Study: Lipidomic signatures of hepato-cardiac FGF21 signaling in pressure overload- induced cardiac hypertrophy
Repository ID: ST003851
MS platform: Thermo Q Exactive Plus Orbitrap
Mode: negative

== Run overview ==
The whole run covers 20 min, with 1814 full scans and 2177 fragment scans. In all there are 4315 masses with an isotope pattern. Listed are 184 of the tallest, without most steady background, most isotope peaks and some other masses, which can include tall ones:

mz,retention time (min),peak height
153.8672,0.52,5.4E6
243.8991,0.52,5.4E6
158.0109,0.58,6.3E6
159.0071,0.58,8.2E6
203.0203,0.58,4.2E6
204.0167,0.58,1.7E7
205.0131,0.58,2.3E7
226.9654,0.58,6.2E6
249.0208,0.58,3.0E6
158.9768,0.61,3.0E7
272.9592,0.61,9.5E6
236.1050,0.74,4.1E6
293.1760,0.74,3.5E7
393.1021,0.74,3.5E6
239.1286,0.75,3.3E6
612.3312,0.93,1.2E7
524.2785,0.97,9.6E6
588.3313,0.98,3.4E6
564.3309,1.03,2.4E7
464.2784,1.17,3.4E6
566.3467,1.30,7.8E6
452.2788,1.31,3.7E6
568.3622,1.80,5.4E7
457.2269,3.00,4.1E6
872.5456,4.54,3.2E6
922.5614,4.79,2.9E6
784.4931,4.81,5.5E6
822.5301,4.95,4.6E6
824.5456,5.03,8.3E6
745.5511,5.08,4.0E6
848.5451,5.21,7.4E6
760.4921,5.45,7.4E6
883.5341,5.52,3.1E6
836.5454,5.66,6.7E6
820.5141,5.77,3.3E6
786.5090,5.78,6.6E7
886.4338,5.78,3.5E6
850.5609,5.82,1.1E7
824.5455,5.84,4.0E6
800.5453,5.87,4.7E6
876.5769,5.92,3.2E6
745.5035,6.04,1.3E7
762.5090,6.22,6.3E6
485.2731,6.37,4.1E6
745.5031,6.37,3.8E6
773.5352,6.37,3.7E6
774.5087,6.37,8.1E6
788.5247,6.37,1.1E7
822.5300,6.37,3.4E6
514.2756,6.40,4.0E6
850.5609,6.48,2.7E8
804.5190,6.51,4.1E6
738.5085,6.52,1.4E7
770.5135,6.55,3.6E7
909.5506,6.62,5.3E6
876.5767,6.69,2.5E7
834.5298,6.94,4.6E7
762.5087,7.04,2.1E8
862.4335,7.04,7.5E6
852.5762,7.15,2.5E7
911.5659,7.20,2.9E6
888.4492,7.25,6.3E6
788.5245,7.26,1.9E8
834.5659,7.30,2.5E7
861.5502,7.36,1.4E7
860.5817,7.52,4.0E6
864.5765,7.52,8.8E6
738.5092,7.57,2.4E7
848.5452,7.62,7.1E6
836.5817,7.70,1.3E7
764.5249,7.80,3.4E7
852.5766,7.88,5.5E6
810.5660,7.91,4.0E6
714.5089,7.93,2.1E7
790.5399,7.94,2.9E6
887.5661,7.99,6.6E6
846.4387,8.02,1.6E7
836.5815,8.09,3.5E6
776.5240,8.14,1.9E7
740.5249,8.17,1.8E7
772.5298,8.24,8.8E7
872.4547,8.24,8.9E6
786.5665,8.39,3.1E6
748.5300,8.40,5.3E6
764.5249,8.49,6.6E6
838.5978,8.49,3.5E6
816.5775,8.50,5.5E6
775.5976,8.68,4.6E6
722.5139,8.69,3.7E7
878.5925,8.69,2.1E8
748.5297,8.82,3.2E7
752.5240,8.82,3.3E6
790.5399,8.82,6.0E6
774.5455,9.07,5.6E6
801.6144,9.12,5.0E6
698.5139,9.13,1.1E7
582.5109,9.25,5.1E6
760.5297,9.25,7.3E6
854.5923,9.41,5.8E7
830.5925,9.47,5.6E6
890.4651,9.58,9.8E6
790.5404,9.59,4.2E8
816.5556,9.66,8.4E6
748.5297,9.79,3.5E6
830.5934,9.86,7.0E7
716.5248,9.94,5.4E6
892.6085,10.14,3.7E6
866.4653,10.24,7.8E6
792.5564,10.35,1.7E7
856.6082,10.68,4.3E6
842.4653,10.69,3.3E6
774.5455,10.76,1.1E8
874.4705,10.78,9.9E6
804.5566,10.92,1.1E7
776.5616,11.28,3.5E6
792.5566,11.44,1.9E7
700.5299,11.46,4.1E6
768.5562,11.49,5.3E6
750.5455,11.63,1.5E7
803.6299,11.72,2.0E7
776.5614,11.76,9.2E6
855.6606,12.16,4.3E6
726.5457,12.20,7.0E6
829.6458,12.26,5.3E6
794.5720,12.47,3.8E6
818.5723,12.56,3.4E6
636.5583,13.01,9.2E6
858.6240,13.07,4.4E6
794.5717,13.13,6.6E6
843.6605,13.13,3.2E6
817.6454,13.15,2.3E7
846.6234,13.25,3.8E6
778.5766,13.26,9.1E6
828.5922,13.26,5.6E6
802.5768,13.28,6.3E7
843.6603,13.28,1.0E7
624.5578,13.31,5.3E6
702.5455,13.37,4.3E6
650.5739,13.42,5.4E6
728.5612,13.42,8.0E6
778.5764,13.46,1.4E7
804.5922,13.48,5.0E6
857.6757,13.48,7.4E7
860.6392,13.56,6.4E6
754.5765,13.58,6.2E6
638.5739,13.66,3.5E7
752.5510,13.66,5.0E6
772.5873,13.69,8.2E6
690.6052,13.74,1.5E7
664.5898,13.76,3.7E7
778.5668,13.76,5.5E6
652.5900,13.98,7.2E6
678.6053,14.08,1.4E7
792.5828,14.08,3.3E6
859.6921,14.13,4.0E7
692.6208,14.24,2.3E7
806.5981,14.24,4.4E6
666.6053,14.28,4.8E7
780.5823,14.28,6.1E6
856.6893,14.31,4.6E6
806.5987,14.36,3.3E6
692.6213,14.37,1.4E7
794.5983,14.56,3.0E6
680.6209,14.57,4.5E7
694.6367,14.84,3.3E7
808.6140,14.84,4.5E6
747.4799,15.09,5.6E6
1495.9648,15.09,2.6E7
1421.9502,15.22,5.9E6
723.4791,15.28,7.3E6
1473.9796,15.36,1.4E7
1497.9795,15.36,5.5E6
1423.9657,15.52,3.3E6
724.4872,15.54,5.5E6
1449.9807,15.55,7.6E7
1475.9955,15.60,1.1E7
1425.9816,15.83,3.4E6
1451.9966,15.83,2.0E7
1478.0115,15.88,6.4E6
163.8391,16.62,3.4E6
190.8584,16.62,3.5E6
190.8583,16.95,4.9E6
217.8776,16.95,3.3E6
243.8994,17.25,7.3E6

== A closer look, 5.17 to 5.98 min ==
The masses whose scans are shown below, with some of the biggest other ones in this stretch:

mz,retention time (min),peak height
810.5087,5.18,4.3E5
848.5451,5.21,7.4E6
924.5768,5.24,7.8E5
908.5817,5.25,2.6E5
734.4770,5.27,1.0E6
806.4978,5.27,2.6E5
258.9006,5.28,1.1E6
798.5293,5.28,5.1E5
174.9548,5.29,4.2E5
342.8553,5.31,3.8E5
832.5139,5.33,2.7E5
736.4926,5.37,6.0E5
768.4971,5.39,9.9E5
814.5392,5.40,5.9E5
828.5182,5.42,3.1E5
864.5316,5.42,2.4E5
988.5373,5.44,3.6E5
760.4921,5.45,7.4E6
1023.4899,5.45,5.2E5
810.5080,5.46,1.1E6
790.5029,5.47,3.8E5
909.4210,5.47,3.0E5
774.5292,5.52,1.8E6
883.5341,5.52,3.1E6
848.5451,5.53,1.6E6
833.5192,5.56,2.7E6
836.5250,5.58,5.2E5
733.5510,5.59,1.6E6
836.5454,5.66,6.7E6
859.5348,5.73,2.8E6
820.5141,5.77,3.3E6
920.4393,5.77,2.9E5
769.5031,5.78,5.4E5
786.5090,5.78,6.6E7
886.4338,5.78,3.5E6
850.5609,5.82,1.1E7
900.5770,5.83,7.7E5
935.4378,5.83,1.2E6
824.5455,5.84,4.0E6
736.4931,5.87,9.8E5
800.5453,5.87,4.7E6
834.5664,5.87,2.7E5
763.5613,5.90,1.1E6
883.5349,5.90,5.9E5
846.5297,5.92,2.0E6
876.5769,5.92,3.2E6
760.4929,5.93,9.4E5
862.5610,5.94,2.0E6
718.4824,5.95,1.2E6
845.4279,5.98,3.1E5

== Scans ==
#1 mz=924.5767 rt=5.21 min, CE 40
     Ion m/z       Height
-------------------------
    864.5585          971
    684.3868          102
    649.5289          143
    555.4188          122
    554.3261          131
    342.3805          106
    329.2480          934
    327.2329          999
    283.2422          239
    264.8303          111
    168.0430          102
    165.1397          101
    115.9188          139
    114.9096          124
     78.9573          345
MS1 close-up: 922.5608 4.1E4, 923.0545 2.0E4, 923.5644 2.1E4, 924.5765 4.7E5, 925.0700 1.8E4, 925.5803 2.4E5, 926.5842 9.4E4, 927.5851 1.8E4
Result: phosphatidylcholine; PC 22:5_22:6; C52H82NO8P; [M+HCOO]-.
Fragment ions: 684.3868 = C35H59NO10P- | 649.5289 = C39H71NO6-• | 554.3261 = C36H44NO4- | 329.2480 = C22H33O2- | 327.2329 = C22H31O2- | 283.2422 = C21H31- | 168.0430 = C4H11NO4P-

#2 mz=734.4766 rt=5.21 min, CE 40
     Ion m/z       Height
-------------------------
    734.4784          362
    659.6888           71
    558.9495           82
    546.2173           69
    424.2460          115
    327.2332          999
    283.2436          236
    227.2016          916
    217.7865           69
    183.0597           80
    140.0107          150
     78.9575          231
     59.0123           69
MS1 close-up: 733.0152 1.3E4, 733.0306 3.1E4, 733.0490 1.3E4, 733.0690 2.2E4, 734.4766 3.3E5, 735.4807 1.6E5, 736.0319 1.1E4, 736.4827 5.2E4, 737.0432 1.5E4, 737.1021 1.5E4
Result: The fragments point to phosphatidylethanolamine: PE 14:0_22:6, C41H70NO8P, [M-H]-.
Fragment ions: 734.4784 = precursor | 424.2460 = C19H39NO7P- | 327.2332 = C22H31O2- | 283.2436 = C21H31- | 227.2016 = C14H27O2- | 140.0107 = C2H7NO4P-

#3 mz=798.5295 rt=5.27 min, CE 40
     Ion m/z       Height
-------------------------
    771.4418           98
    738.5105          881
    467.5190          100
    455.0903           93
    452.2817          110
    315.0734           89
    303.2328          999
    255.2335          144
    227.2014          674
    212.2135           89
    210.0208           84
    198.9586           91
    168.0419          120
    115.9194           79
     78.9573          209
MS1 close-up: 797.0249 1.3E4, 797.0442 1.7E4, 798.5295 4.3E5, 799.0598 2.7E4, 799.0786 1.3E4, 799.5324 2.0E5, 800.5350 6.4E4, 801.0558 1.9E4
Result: The fragments point to phosphatidylcholine: PC 14:0_20:4, C42H76NO8P, [M+HCOO]-.
Fragment ions: 467.5190 = C32H67O- | 303.2328 = C20H31O2- | 255.2335 = C16H31O2- | 227.2014 = C14H27O2- | 168.0419 = C4H11NO4P-

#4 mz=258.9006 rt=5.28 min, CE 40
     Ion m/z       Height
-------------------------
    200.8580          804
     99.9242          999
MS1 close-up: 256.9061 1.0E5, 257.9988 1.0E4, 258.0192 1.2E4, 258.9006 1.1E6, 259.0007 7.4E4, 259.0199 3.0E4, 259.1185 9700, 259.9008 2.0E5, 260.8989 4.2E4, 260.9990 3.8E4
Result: Reads as inorganic or metal-containing ion.

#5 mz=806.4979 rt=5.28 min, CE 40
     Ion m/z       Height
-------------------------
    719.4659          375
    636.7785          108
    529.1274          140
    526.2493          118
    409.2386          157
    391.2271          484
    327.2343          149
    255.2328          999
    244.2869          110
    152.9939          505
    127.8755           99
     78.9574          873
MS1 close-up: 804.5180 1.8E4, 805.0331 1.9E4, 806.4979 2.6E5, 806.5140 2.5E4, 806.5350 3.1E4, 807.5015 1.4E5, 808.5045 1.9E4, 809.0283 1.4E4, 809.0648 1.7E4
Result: Fragments are those of a phosphatidylserine. Mass fits PS 16:0_22:6, C44H74NO10P, as [M-H]-.
Fragment ions: 719.4659 = C41H68O8P- (C3H5NO2 lost) | 409.2386 = C26H33O4- | 391.2271 = C26H31O3- | 255.2328 = C16H31O2-

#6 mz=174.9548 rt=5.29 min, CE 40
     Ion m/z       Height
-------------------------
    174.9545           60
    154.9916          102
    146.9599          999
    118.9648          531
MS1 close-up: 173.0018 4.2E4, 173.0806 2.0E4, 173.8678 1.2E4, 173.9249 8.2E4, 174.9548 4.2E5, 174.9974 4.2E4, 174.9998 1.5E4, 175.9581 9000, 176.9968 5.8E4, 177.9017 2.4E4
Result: Reads as inorganic or metal-containing ion.

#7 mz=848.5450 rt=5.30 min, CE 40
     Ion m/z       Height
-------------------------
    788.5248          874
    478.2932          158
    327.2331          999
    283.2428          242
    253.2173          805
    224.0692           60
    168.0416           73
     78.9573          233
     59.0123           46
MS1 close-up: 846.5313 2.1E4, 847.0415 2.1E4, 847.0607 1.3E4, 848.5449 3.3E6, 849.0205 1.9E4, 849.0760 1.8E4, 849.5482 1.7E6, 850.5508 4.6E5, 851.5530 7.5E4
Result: phosphatidylcholine; PC 16:1_22:6; C46H78NO8P; [M+HCOO]-. Chain lengths come from the fragments; sn-positions and double-bond positions are open.
Fragment ions: 478.2932 = C23H45NO7P- | 327.2331 = C22H31O2- | 283.2428 = C21H31- | 253.2173 = C16H29O2- | 224.0692 = C7H15NO5P-

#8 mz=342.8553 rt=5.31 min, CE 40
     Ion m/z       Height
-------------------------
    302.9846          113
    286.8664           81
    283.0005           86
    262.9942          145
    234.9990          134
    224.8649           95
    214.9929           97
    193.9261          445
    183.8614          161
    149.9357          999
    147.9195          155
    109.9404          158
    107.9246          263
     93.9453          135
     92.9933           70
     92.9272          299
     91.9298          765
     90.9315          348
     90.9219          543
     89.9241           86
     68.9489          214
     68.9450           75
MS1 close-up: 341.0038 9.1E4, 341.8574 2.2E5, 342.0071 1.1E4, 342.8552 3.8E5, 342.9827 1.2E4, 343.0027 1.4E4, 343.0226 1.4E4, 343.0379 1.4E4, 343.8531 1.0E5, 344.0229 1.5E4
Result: Reads as inorganic or metal-containing ion.

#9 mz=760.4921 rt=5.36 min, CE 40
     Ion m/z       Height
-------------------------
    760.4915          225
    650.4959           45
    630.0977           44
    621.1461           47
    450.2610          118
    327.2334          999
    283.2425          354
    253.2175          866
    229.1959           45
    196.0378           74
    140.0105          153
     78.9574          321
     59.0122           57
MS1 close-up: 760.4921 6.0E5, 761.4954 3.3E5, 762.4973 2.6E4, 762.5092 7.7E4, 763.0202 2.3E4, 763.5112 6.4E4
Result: Level 3: PE 16:1_22:6 | C43H72NO8P | [M-H]-.
Fragment ions: 760.4915 = precursor | 450.2610 = C21H41NO7P- | 327.2334 = C22H31O2- | 283.2425 = C21H31- | 253.2175 = C16H29O2- | 229.1959 = C17H25- | 196.0378 = C5H11NO5P- | 140.0105 = C6H4O4-•

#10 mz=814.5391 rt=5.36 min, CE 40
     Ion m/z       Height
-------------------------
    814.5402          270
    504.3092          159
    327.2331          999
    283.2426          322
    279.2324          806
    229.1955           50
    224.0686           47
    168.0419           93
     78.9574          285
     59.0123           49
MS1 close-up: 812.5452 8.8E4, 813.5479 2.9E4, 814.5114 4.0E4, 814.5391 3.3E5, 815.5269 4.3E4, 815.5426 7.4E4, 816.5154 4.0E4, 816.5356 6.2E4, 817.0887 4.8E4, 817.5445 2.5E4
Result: Ion C47H77NO8P-, likely [M-H]- of C47H78NO8P; structure open. Class: Glycerophospholipids.
Fragment ions: 814.5402 = precursor | 504.3092 = C25H47NO7P- | 327.2331 = C22H31O2- | 283.2426 = C21H31- | 279.2324 = C18H31O2- | 229.1955 = C17H25- | 224.0686 = C7H15NO5P- | 168.0419 = C4H11NO4P-

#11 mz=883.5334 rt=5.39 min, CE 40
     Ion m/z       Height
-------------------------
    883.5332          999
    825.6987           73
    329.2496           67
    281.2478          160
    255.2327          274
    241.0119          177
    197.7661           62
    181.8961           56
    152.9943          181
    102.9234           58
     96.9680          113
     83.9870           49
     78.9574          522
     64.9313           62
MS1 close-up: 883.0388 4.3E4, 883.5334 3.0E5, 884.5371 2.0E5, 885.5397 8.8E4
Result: Level 3: PI 16:0_22:5 | C47H81O13P | [M-H]-.
Fragment ions: 883.5332 = precursor | 281.2478 = C18H33O2- | 255.2327 = C16H31O2- | 241.0119 = C6H10O8P-

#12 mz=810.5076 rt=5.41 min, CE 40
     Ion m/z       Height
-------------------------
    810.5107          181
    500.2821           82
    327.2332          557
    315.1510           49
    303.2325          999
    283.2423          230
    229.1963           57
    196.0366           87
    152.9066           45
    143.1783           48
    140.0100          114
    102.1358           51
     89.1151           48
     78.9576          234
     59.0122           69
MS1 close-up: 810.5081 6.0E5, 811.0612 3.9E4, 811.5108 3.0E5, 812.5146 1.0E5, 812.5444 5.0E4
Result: Level 3: PE 20:4_22:6 | C47H74NO8P | [M-H]-.
Fragment ions: 810.5107 = precursor | 327.2332 = C22H31O2- | 303.2325 = C20H31O2- | 283.2423 = C21H31- | 229.1963 = C17H25-

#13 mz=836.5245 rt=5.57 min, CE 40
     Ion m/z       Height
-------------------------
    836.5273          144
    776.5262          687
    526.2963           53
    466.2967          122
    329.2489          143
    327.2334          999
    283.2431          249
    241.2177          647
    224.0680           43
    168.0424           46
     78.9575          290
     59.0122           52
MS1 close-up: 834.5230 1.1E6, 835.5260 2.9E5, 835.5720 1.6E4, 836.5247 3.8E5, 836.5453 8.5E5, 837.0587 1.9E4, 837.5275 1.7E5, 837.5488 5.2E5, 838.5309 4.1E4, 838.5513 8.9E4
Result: Ion C49H75NO8P-, likely [M-H]- of C49H76NO8P; structure open. Class: Glycerophospholipids.
Fragment ions: 836.5273 = precursor | 526.2963 = C34H40NO4- | 466.2967 = C29H40NO4- | 329.2489 = C22H33O2- | 327.2334 = C22H31O2- | 283.2431 = C21H31- | 241.2177 = C15H29O2- | 224.0680 = C7H15NO5P- | 168.0424 = C4H11NO4P-

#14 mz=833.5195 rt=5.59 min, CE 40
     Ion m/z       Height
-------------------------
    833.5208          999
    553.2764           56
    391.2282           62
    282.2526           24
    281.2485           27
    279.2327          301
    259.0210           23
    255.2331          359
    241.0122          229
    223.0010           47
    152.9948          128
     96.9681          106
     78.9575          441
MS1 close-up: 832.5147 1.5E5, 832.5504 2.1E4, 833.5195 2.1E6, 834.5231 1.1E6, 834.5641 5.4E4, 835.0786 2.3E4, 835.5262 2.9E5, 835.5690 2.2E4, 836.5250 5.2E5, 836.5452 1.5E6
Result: Fragments are those of a phosphatidylinositol. Mass fits PI 16:0_18:2, C43H79O13P, as [M-H]-.
Fragment ions: 833.5208 = precursor | 553.2764 = C25H46O11P- | 391.2282 = C26H31O3- | 281.2485 = C18H33O2- | 279.2327 = C18H31O2- | 259.0210 = C6H12O9P- | 255.2331 = C16H31O2- | 241.0122 = C6H10O8P- | 223.0010 = C6H8O7P- | 152.9948 = C3H6O5P-

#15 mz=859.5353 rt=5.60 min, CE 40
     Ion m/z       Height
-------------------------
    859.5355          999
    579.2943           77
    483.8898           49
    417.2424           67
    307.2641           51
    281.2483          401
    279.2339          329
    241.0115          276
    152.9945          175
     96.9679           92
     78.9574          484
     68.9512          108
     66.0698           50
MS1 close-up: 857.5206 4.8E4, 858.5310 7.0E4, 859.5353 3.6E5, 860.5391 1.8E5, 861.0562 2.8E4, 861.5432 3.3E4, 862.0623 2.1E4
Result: phosphatidylinositol; PI 18:1_18:2; C45H81O13P; [M-H]-.
Fragment ions: 859.5355 = precursor | 579.2943 = C27H48O11P- | 417.2424 = C28H33O3- | 307.2641 = C20H35O2- | 281.2483 = C18H33O2- | 241.0115 = C6H10O8P-

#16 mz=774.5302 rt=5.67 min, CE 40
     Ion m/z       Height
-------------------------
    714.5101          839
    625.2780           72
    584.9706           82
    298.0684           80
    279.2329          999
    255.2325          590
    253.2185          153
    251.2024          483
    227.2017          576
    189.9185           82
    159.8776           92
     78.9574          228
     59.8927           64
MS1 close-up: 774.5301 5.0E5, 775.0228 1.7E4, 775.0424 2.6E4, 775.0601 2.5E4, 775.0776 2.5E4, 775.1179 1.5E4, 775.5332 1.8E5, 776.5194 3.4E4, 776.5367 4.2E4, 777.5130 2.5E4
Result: Lipid: PC 32:2 (C40H76NO8P, [M+HCOO]-).
Fragment ions: 298.0684 = C9H17NO8P- | 279.2329 = C18H31O2- | 255.2325 = C16H31O2- | 227.2017 = C14H27O2-

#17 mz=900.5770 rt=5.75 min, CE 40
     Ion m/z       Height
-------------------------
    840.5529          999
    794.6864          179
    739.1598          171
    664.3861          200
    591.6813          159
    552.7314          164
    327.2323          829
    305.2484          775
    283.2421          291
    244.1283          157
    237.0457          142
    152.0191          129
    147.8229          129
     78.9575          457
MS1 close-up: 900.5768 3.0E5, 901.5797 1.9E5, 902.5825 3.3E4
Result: phosphatidylcholine; PC 20:3_22:6; C50H82NO8P; [M+HCOO]-.
Fragment ions: 840.5529 = C49H79NO8P- (C2H4O2 lost) | 327.2323 = C22H31O2- | 305.2484 = C20H33O2- | 283.2421 = C21H31- | 152.0191 = C3H6NO6-

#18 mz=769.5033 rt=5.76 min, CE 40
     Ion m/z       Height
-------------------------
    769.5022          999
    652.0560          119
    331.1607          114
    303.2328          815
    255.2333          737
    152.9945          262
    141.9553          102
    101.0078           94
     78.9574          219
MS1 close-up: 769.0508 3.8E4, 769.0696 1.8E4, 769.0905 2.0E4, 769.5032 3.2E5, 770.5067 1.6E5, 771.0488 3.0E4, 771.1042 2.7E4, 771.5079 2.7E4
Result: Fragments are those of a phosphatidylglycerol (or its isomer BMP). Mass fits PG 16:0_20:4, C42H75O10P, as [M-H]-. Double-bond positions are not determined.
Fragment ions: 769.5022 = precursor | 303.2328 = C20H31O2- | 255.2333 = C16H31O2-

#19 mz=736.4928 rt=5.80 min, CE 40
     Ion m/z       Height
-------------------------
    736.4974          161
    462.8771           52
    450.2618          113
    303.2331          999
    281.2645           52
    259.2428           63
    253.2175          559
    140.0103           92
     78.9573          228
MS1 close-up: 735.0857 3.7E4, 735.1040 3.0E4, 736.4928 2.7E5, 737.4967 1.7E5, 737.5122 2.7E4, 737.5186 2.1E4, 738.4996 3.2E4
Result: PE 16:1_20:4, C41H72NO8P, [M-H]-; phosphatidylethanolamine by its class-specific fragments. Chain lengths come from the fragments; sn-positions and double-bond positions are open.
Fragment ions: 736.4974 = precursor | 450.2618 = C21H41NO7P- | 303.2331 = C20H31O2- | 259.2428 = C19H31- | 253.2175 = C16H29O2-

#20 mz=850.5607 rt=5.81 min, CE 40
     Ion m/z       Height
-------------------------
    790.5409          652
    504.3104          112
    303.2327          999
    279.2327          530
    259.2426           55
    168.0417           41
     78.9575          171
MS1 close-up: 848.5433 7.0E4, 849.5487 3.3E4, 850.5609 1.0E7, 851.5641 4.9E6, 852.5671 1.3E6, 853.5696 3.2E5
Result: Lipid: PC 18:2_20:4 (C46H80NO8P, [M+HCOO]-). Chain lengths come from the fragments; sn-positions and double-bond positions are open.
Fragment ions: 303.2327 = C20H31O2- | 279.2327 = C18H31O2- | 259.2426 = C19H31-

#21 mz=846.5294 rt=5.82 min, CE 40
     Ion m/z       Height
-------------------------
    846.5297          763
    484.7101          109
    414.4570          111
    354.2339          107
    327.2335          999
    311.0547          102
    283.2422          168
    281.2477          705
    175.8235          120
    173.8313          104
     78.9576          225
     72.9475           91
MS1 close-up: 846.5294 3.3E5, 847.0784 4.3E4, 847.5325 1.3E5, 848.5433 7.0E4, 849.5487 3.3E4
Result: Lipid PE 40:8 (C45H74NO8P, [M+CH3COO]-); chains and positions are not fixed. This ion alone may not settle the call.
Fragment ions: 846.5297 = precursor | 354.2339 = C27H30-• | 311.0547 = C17H11O6- | 283.2422 = C21H31- | 281.2477 = C18H33O2-

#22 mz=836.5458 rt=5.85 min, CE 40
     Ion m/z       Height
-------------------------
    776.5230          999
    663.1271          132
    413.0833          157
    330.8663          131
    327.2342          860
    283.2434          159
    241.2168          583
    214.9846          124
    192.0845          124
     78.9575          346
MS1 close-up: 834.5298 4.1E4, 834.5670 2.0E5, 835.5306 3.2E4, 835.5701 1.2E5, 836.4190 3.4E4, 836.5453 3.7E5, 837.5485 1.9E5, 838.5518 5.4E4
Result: Lipid: PC 15:0_22:6 (C45H78NO8P, [M+HCOO]-).
Fragment ions: 776.5230 = C44H75NO8P- (C2H4O2 lost) | 283.2434 = C21H31- | 241.2168 = C15H29O2-

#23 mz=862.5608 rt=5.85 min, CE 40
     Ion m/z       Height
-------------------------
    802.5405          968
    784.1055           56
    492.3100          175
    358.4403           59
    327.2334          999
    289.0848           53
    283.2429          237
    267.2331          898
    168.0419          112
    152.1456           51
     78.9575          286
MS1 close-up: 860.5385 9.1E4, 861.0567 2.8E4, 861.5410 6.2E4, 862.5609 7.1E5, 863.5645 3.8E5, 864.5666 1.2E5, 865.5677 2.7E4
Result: The fragments point to phosphatidylcholine: PC 17:1_22:6, C47H80NO8P, [M+HCOO]-.
Fragment ions: 327.2334 = C22H31O2- | 289.0848 = C12H18O6P- | 283.2429 = C21H31- | 267.2331 = C17H31O2- | 168.0419 = C4H11NO4P-

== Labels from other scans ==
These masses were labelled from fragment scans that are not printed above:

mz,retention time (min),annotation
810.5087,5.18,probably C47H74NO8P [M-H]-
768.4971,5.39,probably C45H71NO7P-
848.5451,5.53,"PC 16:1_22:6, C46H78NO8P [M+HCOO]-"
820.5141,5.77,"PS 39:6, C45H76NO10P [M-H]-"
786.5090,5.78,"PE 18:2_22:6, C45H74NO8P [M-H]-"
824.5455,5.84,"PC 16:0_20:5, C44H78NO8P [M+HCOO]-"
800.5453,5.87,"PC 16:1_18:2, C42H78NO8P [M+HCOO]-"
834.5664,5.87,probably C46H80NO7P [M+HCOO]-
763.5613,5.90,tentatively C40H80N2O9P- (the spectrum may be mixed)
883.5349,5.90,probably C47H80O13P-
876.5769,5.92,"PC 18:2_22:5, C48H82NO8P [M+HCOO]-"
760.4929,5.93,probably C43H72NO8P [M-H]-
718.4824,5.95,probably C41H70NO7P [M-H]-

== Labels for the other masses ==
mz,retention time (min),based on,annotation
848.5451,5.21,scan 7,"PC 16:1_22:6, C46H78NO8P [M+HCOO]-"
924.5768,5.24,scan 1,"PC 22:5_22:6, C52H82NO8P [M+HCOO]-"
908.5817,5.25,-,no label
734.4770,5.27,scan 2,"PE 14:0_22:6, C41H70NO8P [M-H]-"
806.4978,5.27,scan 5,"PS 16:0_22:6, C44H74NO10P [M-H]-"
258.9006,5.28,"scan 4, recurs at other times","probably an inorganic or metal-containing ion (perhaps background, or a peak's tail)"
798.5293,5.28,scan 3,"PC 14:0_20:4, C42H76NO8P [M+HCOO]-"
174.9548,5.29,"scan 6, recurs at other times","probably an inorganic or metal-containing ion (perhaps background, or a peak's tail)"
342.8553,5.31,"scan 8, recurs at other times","probably an inorganic or metal-containing ion (perhaps background, or a peak's tail)"
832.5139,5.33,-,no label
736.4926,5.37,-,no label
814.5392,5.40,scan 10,probably C47H78NO8P [M-H]-
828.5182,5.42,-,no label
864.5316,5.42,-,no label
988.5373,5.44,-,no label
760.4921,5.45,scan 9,"PE 16:1_22:6, C43H72NO8P [M-H]-"
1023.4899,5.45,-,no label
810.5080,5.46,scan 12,"PE 20:4_22:6, C47H74NO8P [M-H]-"
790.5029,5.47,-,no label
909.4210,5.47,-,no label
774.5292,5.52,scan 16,"PC 32:2, C40H76NO8P [M+HCOO]-"
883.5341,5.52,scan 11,"PI 16:0_22:5, C47H81O13P [M-H]-"
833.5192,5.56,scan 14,"PI 16:0_18:2, C43H79O13P [M-H]-"
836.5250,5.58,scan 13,probably C49H76NO8P [M-H]-
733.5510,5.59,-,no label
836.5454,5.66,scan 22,"PC 15:0_22:6, C45H78NO8P [M+HCOO]-"
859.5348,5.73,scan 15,"PI 18:1_18:2, C45H81O13P [M-H]-"
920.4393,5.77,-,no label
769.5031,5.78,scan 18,"PG 16:0_20:4 or its isomer BMP, C42H75O10P [M-H]-"
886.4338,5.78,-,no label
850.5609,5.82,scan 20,"PC 18:2_20:4, C46H80NO8P [M+HCOO]-"
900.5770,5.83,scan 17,"PC 20:3_22:6, C50H82NO8P [M+HCOO]-"
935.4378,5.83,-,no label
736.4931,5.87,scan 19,"PE 16:1_20:4, C41H72NO8P [M-H]-"
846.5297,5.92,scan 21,"likely PE 40:8, C45H74NO8P [M+CH3COO]-"
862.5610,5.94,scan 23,"PC 17:1_22:6, C47H80NO8P [M+HCOO]-"
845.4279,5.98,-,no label